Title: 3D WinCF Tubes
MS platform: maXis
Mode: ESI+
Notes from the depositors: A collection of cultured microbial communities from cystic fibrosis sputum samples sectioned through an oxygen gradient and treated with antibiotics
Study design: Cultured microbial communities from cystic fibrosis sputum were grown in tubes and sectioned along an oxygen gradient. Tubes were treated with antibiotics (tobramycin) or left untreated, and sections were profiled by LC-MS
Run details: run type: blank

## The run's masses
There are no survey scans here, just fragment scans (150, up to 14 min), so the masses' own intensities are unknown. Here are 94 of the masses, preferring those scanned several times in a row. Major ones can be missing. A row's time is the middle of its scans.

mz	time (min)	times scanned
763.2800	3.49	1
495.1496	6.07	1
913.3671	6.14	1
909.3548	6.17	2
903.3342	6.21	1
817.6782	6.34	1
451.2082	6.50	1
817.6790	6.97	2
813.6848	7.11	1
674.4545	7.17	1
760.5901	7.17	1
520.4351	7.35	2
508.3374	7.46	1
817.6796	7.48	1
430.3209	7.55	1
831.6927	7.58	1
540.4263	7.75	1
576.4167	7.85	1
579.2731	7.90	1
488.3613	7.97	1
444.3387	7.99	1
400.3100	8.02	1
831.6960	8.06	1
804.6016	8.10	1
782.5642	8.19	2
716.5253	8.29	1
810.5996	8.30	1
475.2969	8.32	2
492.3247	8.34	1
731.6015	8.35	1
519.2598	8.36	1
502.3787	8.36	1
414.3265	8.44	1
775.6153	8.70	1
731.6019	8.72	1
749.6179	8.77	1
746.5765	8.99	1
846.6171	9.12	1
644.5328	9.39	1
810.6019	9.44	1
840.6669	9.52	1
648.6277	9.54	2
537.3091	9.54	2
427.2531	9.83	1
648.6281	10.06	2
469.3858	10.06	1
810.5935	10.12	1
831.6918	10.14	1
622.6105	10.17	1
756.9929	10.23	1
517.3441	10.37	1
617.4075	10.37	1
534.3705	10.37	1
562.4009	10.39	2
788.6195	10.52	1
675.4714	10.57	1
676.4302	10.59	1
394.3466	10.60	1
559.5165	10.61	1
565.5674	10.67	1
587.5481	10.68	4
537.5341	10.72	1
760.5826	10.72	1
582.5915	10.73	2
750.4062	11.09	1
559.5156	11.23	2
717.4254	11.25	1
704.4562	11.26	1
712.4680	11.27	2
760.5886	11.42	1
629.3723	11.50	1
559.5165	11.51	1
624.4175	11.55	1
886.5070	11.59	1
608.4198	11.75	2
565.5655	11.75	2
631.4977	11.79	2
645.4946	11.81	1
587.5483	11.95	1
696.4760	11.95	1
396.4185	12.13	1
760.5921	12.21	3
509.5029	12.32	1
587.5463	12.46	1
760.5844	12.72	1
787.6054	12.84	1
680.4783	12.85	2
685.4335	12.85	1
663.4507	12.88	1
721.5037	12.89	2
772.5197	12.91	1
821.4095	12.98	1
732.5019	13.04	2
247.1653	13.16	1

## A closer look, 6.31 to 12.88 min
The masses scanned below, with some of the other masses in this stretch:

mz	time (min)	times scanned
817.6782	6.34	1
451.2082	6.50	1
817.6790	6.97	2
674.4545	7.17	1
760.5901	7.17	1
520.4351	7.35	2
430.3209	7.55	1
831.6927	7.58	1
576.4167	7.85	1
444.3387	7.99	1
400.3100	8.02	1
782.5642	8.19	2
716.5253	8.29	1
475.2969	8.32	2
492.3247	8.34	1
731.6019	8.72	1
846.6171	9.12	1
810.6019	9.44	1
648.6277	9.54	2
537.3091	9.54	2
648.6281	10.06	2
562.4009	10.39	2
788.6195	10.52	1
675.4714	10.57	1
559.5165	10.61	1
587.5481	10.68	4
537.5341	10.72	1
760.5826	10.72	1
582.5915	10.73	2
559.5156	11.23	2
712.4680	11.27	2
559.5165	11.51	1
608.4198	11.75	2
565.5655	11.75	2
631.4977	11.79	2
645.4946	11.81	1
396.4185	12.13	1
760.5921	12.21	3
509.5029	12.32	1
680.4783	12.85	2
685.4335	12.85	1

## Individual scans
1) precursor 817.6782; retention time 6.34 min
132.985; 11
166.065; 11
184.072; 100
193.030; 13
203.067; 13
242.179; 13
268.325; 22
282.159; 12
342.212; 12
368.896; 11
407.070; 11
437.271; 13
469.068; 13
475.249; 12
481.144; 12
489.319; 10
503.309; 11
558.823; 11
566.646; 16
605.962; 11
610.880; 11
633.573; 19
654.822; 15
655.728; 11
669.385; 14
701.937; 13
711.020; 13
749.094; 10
Best ion formula, uncertain: C46H94N2O7P+. A better scan would help confirm this.

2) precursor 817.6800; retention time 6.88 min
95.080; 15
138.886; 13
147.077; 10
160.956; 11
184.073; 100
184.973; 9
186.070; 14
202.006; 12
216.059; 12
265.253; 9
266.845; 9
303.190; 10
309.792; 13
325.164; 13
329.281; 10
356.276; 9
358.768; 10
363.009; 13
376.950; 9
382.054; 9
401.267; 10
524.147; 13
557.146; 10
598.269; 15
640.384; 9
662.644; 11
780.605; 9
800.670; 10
Tentatively the lipid PC O-38:2 (C46H90NO7P, [M+NH4]+).

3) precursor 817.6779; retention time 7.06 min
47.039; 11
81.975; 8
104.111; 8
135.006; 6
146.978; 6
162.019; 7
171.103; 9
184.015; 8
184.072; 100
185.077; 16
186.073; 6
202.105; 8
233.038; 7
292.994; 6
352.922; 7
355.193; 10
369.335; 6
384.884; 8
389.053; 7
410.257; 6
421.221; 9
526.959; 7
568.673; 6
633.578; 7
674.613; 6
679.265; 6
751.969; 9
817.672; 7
Tentatively the lipid PC O-38:2 (C46H90NO7P, [M+NH4]+).

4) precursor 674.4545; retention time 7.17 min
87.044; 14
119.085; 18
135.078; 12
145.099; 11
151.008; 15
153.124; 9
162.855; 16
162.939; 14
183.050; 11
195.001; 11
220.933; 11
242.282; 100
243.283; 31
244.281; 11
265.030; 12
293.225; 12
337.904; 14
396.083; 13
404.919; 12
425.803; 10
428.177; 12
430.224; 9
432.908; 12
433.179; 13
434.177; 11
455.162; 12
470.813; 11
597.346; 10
Fragments with one fitting formula: 119.085 C9H11+, 87.044 C4H7O2+. Formula: undetermined. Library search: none.

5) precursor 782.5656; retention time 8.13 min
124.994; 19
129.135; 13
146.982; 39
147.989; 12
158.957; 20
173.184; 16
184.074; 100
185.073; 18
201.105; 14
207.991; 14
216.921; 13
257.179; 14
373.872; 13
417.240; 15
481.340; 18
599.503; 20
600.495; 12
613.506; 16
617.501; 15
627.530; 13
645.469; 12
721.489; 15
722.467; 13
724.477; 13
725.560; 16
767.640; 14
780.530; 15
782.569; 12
Tentatively the lipid PC 36:4 (C44H80NO8P, [M+H]+).

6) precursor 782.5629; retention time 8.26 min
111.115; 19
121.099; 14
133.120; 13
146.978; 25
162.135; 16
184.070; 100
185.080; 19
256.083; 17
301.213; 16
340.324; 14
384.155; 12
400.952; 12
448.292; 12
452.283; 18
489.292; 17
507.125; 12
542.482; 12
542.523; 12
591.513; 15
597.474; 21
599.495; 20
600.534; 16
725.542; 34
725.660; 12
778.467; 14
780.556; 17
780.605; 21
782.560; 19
Best ion formula, uncertain: C44H81NO8P+. A better scan would help confirm this.

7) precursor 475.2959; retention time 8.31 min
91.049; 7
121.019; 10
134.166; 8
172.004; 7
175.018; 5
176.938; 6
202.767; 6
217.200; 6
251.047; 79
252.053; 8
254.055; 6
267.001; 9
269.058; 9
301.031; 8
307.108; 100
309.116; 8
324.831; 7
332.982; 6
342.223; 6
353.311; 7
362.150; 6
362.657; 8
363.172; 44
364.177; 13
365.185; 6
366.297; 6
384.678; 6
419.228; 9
Best ion formula, uncertain: C28H44O4P+. A better scan would help confirm this.
Chance of each structure for C28H43O4P [M+H]+:
  21% CC(C)(C)CC(C)(C)c1ccc(OP(=O)(O)Oc2ccc(C(C)(C)CC(C)(C)C)cc2)cc1
  13% bis(4-tert-butylphenyl) 2-ethylhexyl phosphate, CCCCC(CC)COP(=O)(Oc1ccc(C(C)(C)C)cc1)Oc1ccc(C(C)(C)C)cc1
  5% bis(2,4-ditert-butylphenyl) hydrogen phosphate, CC(C)(C)c1ccc(OP(=O)(O)Oc2ccc(C(C)(C)C)cc2C(C)(C)C)c(C(C)(C)C)c1
  3% bis(4-octylphenyl) hydrogen phosphate, CCCCCCCCc1ccc(OP(=O)(O)Oc2ccc(CCCCCCCC)cc2)cc1
  58% other

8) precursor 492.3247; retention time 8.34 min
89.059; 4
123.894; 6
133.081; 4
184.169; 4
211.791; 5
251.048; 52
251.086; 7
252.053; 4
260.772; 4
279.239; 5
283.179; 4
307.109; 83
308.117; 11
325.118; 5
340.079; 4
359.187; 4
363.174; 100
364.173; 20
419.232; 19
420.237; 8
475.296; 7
Tentatively bis(2,4-ditert-butylphenyl) hydrogen phosphate, CC(C)(C)c1ccc(OP(=O)(O)Oc2ccc(C(C)(C)C)cc2C(C)(C)C)c(C(C)(C)C)c1 (C28H43O4P, [M+NH4]+).
Chance of each structure for C28H43O4P [M+NH4]+:
  60% bis(2,4-ditert-butylphenyl) hydrogen phosphate, CC(C)(C)c1ccc(OP(=O)(O)Oc2ccc(C(C)(C)C)cc2C(C)(C)C)c(C(C)(C)C)c1
  4% bis(2,6-ditert-butylphenyl) hydrogen phosphate, CC(C)(C)c1cccc(C(C)(C)C)c1OP(=O)(O)Oc1c(C(C)(C)C)cccc1C(C)(C)C
  3% bis(3,5-ditert-butylphenyl) hydrogen phosphate, CC(C)(C)c1cc(OP(=O)(O)Oc2cc(C(C)(C)C)cc(C(C)(C)C)c2)cc(C(C)(C)C)c1
  33% other

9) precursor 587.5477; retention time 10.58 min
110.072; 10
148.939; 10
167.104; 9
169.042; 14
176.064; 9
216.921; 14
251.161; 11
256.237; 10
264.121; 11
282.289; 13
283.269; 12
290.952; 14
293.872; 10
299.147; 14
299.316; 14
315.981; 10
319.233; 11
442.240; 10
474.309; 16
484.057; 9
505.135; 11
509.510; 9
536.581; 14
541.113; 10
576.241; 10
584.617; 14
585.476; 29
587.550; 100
The ion is C36H72N2NaO2+. Another ion of the same compound would help confirm this. Much of the strong signal is not assigned to this ion.

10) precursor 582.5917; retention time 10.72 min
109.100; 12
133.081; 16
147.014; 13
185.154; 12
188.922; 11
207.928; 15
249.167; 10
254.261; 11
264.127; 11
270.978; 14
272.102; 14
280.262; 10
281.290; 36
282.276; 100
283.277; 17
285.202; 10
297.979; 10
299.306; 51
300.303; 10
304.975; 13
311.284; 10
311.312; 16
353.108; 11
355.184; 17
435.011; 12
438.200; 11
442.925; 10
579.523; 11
The ion is C36H76N3O2+. Another ion of the same compound would help confirm this.

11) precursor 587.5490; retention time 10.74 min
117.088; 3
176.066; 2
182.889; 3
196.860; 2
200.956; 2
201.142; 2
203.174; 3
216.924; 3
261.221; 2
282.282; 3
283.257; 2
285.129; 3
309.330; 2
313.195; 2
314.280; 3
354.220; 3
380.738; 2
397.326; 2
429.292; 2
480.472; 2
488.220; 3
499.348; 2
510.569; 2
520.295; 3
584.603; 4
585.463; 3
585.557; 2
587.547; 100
The ion is C36H72N2NaO2+. Another ion of the same compound would help confirm this.

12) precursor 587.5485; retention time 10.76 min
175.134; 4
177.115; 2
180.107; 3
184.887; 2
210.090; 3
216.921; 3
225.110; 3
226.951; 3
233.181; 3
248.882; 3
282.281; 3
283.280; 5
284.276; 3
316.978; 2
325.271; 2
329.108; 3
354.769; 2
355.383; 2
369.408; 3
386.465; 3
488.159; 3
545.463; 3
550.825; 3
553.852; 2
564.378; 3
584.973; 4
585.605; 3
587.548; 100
The ion is C36H72N2NaO2+. Another ion of the same compound would help confirm this.

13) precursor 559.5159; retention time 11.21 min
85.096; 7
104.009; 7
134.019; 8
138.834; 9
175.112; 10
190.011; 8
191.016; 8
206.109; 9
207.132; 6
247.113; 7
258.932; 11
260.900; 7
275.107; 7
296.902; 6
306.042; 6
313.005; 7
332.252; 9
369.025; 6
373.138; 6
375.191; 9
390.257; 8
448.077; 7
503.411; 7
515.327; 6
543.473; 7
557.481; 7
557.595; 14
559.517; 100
Best ion formula, uncertain: C34H68N2NaO2+. Another ion of the same compound would help confirm this.

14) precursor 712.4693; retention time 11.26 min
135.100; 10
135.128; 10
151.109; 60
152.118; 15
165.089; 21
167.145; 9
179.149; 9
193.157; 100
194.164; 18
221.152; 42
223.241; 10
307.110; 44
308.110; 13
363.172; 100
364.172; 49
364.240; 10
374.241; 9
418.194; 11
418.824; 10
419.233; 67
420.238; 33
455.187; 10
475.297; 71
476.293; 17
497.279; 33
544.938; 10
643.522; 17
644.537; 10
Fragments with one fitting formula: 135.100 C6H15O3+. Formula: undetermined. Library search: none.

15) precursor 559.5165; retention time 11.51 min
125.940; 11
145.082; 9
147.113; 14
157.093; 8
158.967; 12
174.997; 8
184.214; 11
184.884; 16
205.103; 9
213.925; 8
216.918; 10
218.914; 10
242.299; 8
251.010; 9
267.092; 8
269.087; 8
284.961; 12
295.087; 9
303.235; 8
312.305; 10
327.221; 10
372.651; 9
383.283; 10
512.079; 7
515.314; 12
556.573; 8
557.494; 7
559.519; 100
Best ion formula, uncertain: C34H68N2NaO2+. Another ion of the same compound would help confirm this.

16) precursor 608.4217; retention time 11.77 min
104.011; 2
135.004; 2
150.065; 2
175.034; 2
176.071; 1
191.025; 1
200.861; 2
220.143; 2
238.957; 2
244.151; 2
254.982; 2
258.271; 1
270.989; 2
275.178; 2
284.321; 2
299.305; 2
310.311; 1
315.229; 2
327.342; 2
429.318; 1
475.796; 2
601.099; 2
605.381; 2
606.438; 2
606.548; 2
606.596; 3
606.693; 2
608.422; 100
Best ion formula, uncertain: C36H60NNaO3P+. Another ion of the same compound would help confirm this.

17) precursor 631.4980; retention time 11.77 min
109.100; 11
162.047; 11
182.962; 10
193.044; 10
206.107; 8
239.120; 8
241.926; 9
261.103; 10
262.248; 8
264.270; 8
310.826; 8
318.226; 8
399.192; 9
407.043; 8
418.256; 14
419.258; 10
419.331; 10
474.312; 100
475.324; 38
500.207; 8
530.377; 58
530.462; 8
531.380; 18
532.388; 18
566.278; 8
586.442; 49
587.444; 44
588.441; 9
Best ion formula, uncertain: C39H67O6+. A better scan would help confirm this. Much of the strong signal is not assigned to this ion.

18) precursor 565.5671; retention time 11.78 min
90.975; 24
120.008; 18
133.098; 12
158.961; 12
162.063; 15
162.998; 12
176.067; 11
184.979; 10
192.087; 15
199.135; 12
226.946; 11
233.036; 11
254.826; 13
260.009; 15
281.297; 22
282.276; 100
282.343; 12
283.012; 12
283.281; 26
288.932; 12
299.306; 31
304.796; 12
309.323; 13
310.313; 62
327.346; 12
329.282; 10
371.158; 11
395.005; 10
The ion is C36H73N2O2+. A better scan would help confirm this.

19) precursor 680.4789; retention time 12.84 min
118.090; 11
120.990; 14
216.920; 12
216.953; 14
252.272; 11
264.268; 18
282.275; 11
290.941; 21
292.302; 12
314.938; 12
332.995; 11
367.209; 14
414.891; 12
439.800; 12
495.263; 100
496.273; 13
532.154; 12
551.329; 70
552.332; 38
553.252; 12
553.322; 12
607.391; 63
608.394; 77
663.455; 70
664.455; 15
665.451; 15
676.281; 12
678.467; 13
Likely Tris(2,4-di-tert-butylphenyl)phosphate, CC(C)(C)c1ccc(OP(=O)(Oc2ccc(C(C)(C)C)cc2C(C)(C)C)Oc2ccc(C(C)(C)C)cc2C(C)(C)C)c(C(C)(C)C)c1 (C42H63O4P, [M+NH4]+).
Chance of each structure for C42H63O4P [M+NH4]+:
  80% Tris(2,4-di-tert-butylphenyl)phosphate, CC(C)(C)c1ccc(OP(=O)(Oc2ccc(C(C)(C)C)cc2C(C)(C)C)Oc2ccc(C(C)(C)C)cc2C(C)(C)C)c(C(C)(C)C)c1
  20% other

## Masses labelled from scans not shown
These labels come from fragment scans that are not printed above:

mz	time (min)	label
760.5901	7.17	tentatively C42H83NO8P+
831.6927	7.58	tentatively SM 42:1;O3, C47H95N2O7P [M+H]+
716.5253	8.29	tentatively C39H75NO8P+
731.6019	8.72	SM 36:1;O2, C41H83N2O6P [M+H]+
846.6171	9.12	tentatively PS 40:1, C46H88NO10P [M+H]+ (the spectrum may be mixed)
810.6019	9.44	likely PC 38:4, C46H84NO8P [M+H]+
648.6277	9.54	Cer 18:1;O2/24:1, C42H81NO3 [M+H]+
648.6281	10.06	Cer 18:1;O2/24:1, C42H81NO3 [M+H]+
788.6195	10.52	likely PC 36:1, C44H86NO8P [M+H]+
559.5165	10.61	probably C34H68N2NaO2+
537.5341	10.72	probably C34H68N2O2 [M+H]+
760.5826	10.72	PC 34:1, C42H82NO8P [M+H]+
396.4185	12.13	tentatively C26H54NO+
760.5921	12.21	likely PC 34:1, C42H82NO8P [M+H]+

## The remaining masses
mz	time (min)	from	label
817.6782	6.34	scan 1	tentatively C46H94N2O7P+
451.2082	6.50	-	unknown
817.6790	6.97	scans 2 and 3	tentatively PC O-38:2, C46H90NO7P [M+NH4]+
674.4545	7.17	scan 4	unknown
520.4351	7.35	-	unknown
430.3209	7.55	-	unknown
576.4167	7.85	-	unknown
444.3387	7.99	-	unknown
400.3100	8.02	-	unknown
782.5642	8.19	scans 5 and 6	tentatively PC 36:4, C44H80NO8P [M+H]+
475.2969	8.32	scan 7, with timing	probably [M+H]+ of the molecule that gives 492.3247 (C28H43O4P), usually a lab contaminant
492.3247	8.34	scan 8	tentatively bis(2,4-ditert-butylphenyl) hydrogen phosphate, C28H43O4P [M+NH4]+, usually a lab contaminant
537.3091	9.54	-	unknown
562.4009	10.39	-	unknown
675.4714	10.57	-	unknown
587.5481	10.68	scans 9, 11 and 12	probably C36H72N2NaO2+ (the spectrum may be mixed)
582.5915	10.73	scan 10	probably C36H76N3O2+
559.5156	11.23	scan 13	tentatively C34H68N2NaO2+
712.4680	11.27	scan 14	unknown
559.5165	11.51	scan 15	tentatively C34H68N2NaO2+
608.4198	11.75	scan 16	tentatively C36H60NNaO3P+
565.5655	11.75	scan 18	probably C36H73N2O2+
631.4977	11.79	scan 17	tentatively C39H67O6+ (the spectrum may be mixed)
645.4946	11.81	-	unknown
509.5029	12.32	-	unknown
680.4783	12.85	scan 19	likely Tris(2,4-di-tert-butylphenyl)phosphate, C42H63O4P [M+NH4]+, usually a lab contaminant
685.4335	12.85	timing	probably [M+Na]+ of the molecule that gives 680.4783 (likely Tris(2,4-di-tert-butylphenyl)phosphate), usually a lab contaminant

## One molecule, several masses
- At 8.34 min, 2 masses probably come from one molecule, tentatively bis(2,4-ditert-butylphenyl) hydrogen phosphate (C28H43O4P), usually a lab contaminant: 492.3247 [M+NH4]+ and 475.2969 [M+H]+.
- At 12.85 min, 2 masses probably come from one molecule, likely Tris(2,4-di-tert-butylphenyl)phosphate (C42H63O4P), usually a lab contaminant: 680.4783 [M+NH4]+ and 685.4335 [M+Na]+.